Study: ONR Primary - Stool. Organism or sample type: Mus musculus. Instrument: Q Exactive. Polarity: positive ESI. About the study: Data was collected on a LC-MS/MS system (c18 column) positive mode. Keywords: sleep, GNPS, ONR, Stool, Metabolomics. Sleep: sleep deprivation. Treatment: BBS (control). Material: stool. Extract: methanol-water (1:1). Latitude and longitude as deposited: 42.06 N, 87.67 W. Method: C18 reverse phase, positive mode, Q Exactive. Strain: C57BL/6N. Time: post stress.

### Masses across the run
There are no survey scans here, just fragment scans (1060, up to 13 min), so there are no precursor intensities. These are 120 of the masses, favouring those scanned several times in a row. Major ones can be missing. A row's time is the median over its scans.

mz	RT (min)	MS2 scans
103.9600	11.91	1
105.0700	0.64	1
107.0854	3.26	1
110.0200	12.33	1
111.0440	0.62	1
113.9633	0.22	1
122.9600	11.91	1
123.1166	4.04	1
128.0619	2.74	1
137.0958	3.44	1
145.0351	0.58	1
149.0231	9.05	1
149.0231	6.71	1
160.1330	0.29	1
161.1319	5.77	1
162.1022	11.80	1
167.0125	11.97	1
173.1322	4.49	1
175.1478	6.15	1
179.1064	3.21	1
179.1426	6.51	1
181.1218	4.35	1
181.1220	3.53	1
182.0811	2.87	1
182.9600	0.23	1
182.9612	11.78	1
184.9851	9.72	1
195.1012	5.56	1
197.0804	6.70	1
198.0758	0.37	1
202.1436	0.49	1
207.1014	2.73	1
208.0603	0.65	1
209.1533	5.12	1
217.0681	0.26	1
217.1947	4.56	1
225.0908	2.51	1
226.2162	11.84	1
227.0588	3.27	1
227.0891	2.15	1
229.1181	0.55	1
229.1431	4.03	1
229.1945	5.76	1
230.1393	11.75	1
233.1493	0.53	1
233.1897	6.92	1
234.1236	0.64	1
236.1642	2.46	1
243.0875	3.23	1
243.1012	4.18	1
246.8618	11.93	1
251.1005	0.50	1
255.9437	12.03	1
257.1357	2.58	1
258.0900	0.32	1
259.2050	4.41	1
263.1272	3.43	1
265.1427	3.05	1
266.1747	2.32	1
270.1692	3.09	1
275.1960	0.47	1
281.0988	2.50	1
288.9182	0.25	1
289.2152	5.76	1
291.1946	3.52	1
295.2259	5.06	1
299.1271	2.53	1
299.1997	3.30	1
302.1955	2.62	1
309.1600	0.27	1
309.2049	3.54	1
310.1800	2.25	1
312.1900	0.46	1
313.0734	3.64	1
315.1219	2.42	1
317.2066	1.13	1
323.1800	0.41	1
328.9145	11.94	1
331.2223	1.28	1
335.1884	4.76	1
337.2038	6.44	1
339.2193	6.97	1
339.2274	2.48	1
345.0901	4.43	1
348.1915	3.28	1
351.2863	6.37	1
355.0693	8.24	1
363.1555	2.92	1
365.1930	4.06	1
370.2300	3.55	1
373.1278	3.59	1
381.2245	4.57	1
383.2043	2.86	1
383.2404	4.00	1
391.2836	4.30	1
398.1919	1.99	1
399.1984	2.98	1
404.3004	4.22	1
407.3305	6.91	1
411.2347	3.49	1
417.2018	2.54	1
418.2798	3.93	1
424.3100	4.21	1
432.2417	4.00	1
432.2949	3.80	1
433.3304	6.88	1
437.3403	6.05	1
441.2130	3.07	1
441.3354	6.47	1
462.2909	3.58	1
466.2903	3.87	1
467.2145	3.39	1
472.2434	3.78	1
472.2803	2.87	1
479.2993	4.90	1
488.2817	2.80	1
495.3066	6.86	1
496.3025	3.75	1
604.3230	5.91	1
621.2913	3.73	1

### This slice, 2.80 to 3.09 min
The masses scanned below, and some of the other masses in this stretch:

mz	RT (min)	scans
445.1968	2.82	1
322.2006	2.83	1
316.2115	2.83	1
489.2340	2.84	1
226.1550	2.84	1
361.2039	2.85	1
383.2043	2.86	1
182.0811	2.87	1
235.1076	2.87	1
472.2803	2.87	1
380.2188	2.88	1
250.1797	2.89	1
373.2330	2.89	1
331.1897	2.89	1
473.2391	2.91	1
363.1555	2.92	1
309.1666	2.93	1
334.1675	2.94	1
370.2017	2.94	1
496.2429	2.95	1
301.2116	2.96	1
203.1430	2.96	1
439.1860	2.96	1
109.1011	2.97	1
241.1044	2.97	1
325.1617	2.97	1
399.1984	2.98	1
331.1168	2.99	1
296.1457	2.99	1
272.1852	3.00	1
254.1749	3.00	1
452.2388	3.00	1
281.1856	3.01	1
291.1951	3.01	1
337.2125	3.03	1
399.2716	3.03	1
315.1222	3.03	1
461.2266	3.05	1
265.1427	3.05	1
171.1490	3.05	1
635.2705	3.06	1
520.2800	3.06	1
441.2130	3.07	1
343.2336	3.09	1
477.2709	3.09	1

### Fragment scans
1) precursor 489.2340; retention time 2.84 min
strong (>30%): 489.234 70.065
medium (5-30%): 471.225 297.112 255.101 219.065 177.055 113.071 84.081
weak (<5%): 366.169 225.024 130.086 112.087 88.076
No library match. Formula candidates: C24H33N4O7+, score 0.52. Top candidate: [M+H]+ of C24H32N4O7. Under C24H33N4O7+: assigned product ions: 471.225 C24H31N4O6+, 366.169 C22H24NO4+, 297.112 C18H17O4+, 255.101 C16H15O3+, 219.065 C12H11O4+, 177.055 C10H9O3+, 130.086 C6H12NO2+, 113.071 C5H9N2O+, 112.087 C5H10N3+, 88.076 C4H10NO+, 84.081 C5H10N+, 70.065 C4H8N+. Losses from the precursor: H2O to 471.225.

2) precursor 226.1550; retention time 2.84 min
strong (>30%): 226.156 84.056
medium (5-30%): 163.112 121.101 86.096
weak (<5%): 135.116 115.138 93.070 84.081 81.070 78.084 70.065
Likely formula C11H19N3O2 ([M+H]+, ion C11H20N3O2+). This scan alone may not settle the call. (p = 0.74).
Assigned peaks:
  m/z 84.056 C3H6N3+
  m/z 84.081 C5H10N+
  m/z 86.096 C5H12N+
  m/z 93.070 C7H9+
  m/z 121.101 C9H13+
  m/z 226.156 C11H20N3O2+ (precursor)
Structure candidates for C11H19N3O2 [M+H]+, most likely first:
  CC(C)=CCCC(C(=O)O)C1CNC(N)=N1 13%
  CC1CCCC(C2CNC(N)=N2)C(=O)OC1 3%
  other 84%

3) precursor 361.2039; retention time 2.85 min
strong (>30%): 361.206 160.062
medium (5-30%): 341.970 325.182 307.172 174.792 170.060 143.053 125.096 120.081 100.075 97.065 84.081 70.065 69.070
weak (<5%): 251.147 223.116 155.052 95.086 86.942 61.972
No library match. No formula scored well. Losses from the precursor: 2 H2O to 325.182, 3 H2O to 307.172. Small ions: 160.062 C7H6N5+, 125.096 C8H13O+, 120.081 C8H10N+, 100.075 C5H10NO+, 97.065 C6H9O+, 95.086 C7H11+, 84.081 C5H10N+, 70.065 C4H8N+, 69.070 C5H9+. Possible markers: 120.081 (phenylalanine immonium), 84.081 (lysine or pipecolate immonium).

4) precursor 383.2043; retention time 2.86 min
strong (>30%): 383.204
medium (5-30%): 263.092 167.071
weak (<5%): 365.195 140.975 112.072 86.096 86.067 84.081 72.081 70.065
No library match. Formula candidates: C14H32N4O6P+, score 0.18; C19H28N4NaO3+, score 0.09. Losses from the precursor: H2O to 365.195. Small ions: 167.071 C9H11O3+, 86.096 C5H12N+, 84.081 C5H10N+, 72.081 C4H10N+, 70.065 C4H8N+. Possible markers: 86.096 (leucine or isoleucine immonium), 84.081 (lysine or pipecolate immonium), 70.065 (proline immonium).

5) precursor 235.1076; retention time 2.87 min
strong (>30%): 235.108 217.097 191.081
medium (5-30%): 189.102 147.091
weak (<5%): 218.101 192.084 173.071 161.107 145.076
Tentatively 4-(2-hydroxyethyl)-6,7-dimethyl-1H-quinoxaline-2,3-dione, Cc1cc2[nH]c(=O)c(=O)n(CCO)c2cc1C (C12H14N2O3, [M+H]+). (p = 0.56).
Assigned peaks:
  m/z 147.091 C9H11N2+ (loss of C3H4O3)
  m/z 161.107 C10H13N2+ (loss of C2H2O3)
  m/z 173.071 C10H9N2O+ (loss of C2H6O2)
  m/z 189.102 C11H13N2O+ (loss of CH2O2)
  m/z 191.081 C10H11N2O2+ (loss of C2H4O)
  m/z 217.097 C12H13N2O2+ (loss of H2O)
  m/z 235.108 C12H15N2O3+ (precursor)
Structure candidates for C12H14N2O3 [M+H]+, most likely first:
  4-(2-hydroxyethyl)-6,7-dimethyl-1H-quinoxaline-2,3-dione, Cc1cc2[nH]c(=O)c(=O)n(CCO)c2cc1C 56%
  other 44%

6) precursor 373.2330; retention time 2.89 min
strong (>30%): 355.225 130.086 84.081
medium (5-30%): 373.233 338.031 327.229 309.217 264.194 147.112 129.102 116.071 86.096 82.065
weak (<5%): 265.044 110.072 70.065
Likely formula C18H32N2O6 ([M+H]+, ion C18H33N2O6+). (p = 0.74). Likely class: Carboxylic acids and derivatives.
Assigned peaks:
  m/z 70.065 C4H8N+
  m/z 82.065 C5H8N+
  m/z 84.081 C5H10N+
  m/z 86.096 C5H12N+
  m/z 116.071 C5H10NO2+
  m/z 129.102 C6H13N2O+
  m/z 130.086 C6H12NO2+
  m/z 147.112 C6H15N2O2+
  m/z 264.194 C16H26NO2+
  m/z 309.217 C17H29N2O3+ (loss of CH2O2 + H2O)
  m/z 373.233 C18H33N2O6+ (precursor)

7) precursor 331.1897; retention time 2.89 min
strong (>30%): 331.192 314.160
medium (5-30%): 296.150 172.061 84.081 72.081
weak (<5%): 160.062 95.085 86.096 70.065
The ion is C20H27O4+. This scan alone may not settle the call.

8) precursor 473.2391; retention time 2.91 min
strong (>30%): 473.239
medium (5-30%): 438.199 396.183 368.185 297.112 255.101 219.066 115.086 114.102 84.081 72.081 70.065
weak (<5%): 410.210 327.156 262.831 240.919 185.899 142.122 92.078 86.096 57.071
Tentative composition C24H33N4O6+. This scan alone may not settle the call. (p = 0.71).
Assigned peaks:
  m/z 57.071 C4H9+
  m/z 70.065 C4H8N+
  m/z 72.081 C4H10N+
  m/z 84.081 C5H10N+
  m/z 86.096 C5H12N+
  m/z 114.102 C5H12N3+
  m/z 115.086 C5H11N2O+
  m/z 142.122 C8H16NO+
  m/z 255.101 C16H15O3+
  m/z 297.112 C18H17O4+
  m/z 327.156 C18H21N3O3+•
  m/z 368.185 C22H26NO4+
  m/z 473.239 C24H33N4O6+ (precursor)

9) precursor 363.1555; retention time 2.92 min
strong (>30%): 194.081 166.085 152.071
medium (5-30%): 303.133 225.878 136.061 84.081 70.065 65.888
Likely formula C18H22N2O6 ([M+H]+, ion C18H23N2O6+). This scan alone may not settle the call. (p = 0.88).
Assigned peaks:
  m/z 70.065 C4H8N+
  m/z 84.081 C5H10N+
  m/z 152.071 C8H10NO2+
  m/z 166.085 C9H12NO2+
  m/z 194.081 C10H12NO3+
  m/z 303.133 C16H19N2O4+ (loss of C2H4O2)

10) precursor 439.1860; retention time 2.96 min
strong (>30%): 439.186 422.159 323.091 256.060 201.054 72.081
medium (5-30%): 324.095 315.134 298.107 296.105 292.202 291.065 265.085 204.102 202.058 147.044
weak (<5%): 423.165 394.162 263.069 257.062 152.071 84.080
Likely formula C24H26N2O6 ([M+H]+, ion C24H27N2O6+). (p = 0.87).
Assigned peaks:
  m/z 72.081 C4H10N+
  m/z 147.044 C9H7O2+
  m/z 201.054 C12H9O3+
  m/z 204.102 C12H14NO2+
  m/z 256.060 C14H10NO4+
  m/z 265.085 C17H13O3+
  m/z 291.065 C18H11O4+
  m/z 298.107 C17H16NO4+
  m/z 315.134 C17H19N2O4+
  m/z 323.091 C19H15O5+
  m/z 422.159 C24H24NO6+ (loss of NH3)
  m/z 439.186 C24H27N2O6+ (precursor)

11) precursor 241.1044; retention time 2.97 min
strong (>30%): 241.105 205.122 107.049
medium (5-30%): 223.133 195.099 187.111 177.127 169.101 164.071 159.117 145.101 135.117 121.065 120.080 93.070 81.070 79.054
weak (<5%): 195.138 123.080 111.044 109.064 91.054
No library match. No formula scored well. Losses from the precursor: CH2O2 to 195.099. Small ions: 169.101 C13H13+, 120.080 C8H10N+, 91.054 C7H7+, 81.070 C6H9+, 79.054 C6H7+.

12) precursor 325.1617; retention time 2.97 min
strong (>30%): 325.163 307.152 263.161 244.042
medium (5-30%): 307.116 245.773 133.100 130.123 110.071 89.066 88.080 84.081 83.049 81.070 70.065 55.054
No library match. No formula scored well. Losses from the precursor: H2O to 307.152. Small ions: 110.071 C5H8N3+, 84.081 C5H10N+, 83.049 C5H7O+, 81.070 C6H9+, 70.065 C4H8N+, 55.054 C4H7+.

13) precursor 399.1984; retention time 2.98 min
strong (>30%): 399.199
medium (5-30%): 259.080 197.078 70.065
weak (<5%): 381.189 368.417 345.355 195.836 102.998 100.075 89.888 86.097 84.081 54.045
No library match. No formula scored well. Small ions: 86.097 C5H12N+, 84.081 C5H10N+, 70.065 C4H8N+. Possible markers: 86.097 (leucine or isoleucine immonium), 84.081 (lysine or pipecolate immonium), 70.065 (proline immonium).

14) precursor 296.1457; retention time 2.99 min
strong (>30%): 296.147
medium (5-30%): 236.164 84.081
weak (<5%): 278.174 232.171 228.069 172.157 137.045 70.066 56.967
Tentative composition C19H22NS+. This scan alone may not settle the call.

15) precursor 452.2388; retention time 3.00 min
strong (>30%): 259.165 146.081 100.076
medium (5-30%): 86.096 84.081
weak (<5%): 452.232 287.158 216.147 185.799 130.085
Likely formula C22H33N3O7 ([M+H]+, ion C22H34N3O7+). (p = 0.89).
Assigned peaks:
  m/z 84.081 C5H10N+
  m/z 86.096 C5H12N+
  m/z 100.076 C5H10NO+
  m/z 146.081 C6H12NO3+
  m/z 259.165 C12H23N2O4+

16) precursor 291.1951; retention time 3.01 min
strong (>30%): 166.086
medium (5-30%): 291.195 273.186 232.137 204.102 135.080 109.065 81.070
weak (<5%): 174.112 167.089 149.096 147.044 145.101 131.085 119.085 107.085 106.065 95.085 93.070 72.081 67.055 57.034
The ion is C18H27O3+. Much of the strong signal is not assigned to this ion.

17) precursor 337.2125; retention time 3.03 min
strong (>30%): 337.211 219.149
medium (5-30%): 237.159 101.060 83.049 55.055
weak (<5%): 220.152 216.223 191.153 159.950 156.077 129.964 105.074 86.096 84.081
Tentative composition C18H29N2O4+. This scan alone may not settle the call. (p = 0.71).
Assigned peaks:
  m/z 55.055 C4H7+
  m/z 83.049 C5H7O+
  m/z 84.081 C5H10N+
  m/z 86.096 C5H12N+
  m/z 101.060 C5H9O2+
  m/z 191.153 C12H19N2+
  m/z 219.149 C13H19N2O+
  m/z 237.159 C13H21N2O2+
  m/z 337.211 C18H29N2O4+ (precursor)

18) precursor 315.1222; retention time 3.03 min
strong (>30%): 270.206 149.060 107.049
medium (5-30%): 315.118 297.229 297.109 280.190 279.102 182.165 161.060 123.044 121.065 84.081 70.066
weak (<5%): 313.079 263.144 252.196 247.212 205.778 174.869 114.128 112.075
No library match. No formula scored well. Losses from the precursor: 2 H2O to 279.102. Small ions: 123.044 C7H7O2+, 107.049 C7H7O+, 84.081 C5H10N+, 70.066 C4H8N+.

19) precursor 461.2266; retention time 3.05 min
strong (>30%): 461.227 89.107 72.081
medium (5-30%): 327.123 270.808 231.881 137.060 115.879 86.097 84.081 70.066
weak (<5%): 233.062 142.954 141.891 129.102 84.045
Tentative composition C24H33N2O7+. This ion alone may not settle the call. (p = 0.52).
Assigned peaks:
  m/z 70.066 C4H8N+
  m/z 72.081 C4H10N+
  m/z 84.045 C4H6NO+
  m/z 84.081 C5H10N+
  m/z 86.097 C5H12N+
  m/z 89.107 C4H13N2+
  m/z 129.102 C6H13N2O+
  m/z 137.060 C8H9O2+
  m/z 327.123 C19H19O5+
  m/z 461.227 C24H33N2O7+ (precursor)

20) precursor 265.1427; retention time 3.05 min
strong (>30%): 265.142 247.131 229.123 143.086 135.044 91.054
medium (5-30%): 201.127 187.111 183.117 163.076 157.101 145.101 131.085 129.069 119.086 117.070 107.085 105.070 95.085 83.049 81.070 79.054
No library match. No formula scored well. Losses from the precursor: H2O to 247.131, 2 H2O to 229.123, CH2O2 + H2O to 201.127, C6H10O4 to 119.086. Small ions: 157.101 C12H13+, 145.101 C11H13+, 143.086 C11H11+, 131.085 C10H11+, 129.069 C10H9+, 119.086 C9H11+, 117.070 C9H9+, 107.085 C8H11+, 105.070 C8H9+, 95.085 C7H11+, 91.054 C7H7+, 83.049 C5H7O+, 81.070 C6H9+, 79.054 C6H7+. Possible markers: 91.054 (benzyl or tropylium).

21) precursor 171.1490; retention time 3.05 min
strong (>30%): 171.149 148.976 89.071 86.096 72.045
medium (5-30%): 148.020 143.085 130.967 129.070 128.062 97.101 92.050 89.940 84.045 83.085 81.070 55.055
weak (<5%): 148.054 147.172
Tentatively 3-Cyclohexyl-1,1-dimethylurea, CN(C)C(=O)NC1CCCCC1 (C9H18N2O, [M+H]+). (p = 0.55).
Assigned peaks:
  m/z 55.055 C4H7+
  m/z 72.045 C3H6NO+ (loss of C6H13N)
  m/z 81.070 C6H9+ (loss of C3H10N2O)
  m/z 83.085 C6H11+ (loss of C3H8N2O)
  m/z 84.045 C4H6NO+ (loss of C5H13N)
  m/z 86.096 C5H12N+ (loss of C4H7NO)
  m/z 89.071 C3H9N2O+ (loss of C6H10)
  m/z 92.050 C6H6N+
  m/z 97.101 C7H13+ (loss of C2H6N2O)
  m/z 171.149 C9H19N2O+ (precursor)
Structure candidates for C9H18N2O [M+H]+, most likely first:
  3-Cyclohexyl-1,1-dimethylurea, CN(C)C(=O)NC1CCCCC1 55%
  other 45%

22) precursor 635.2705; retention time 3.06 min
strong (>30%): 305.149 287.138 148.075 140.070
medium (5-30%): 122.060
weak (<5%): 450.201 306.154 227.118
Tentative composition C31H41N2O12+. The selected precursor is its M+2 isotope peak. (p = 0.72)

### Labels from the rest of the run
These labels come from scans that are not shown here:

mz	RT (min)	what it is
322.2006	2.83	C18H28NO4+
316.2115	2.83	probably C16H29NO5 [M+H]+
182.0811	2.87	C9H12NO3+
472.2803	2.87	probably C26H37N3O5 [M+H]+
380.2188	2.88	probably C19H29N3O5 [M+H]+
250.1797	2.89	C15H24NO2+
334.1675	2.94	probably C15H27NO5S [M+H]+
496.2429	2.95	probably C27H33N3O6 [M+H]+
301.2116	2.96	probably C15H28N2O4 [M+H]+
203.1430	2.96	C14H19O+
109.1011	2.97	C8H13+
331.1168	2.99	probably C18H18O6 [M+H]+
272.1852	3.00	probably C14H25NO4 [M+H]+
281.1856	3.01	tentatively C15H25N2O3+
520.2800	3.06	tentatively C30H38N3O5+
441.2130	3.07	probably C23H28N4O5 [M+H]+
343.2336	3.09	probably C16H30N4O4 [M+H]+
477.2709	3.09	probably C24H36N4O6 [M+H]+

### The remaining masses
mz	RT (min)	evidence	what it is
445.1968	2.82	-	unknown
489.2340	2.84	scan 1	unknown
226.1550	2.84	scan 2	probably C11H19N3O2 [M+H]+
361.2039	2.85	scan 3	unknown
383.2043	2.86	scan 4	unknown
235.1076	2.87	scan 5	tentatively 4-(2-hydroxyethyl)-6,7-dimethyl-1H-quinoxaline-2,3-dione, C12H14N2O3 [M+H]+
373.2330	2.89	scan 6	probably C18H32N2O6 [M+H]+
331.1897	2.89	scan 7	probably C20H27O4+
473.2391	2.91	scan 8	tentatively C24H33N4O6+
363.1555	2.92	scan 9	probably C18H22N2O6 [M+H]+
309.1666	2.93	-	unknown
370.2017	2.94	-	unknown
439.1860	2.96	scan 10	probably C24H26N2O6 [M+H]+
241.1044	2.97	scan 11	unknown
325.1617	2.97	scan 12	unknown
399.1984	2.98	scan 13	unknown
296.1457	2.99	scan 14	tentatively C19H22NS+
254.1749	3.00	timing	probably [M+H-H2O]+ of the molecule that gives 272.1852 (C14H25NO4)
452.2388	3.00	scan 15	probably C22H33N3O7 [M+H]+
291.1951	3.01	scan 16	probably C18H27O3+ (the spectrum may be mixed)
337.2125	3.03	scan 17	tentatively C18H29N2O4+
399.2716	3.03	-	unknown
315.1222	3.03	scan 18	unknown
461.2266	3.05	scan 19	tentatively C24H33N2O7+
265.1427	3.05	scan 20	unknown
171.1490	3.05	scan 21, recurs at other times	tentatively 3-Cyclohexyl-1,1-dimethylurea, C9H18N2O [M+H]+ (perhaps background, or a peak's tail)
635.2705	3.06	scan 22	perhaps an isotope peak of C31H41N2O12+

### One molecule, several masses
- At 3.00 min, 2 masses probably come from one molecule, C14H25NO4: 272.1852 [M+H]+ and 254.1749 [M+H-H2O]+.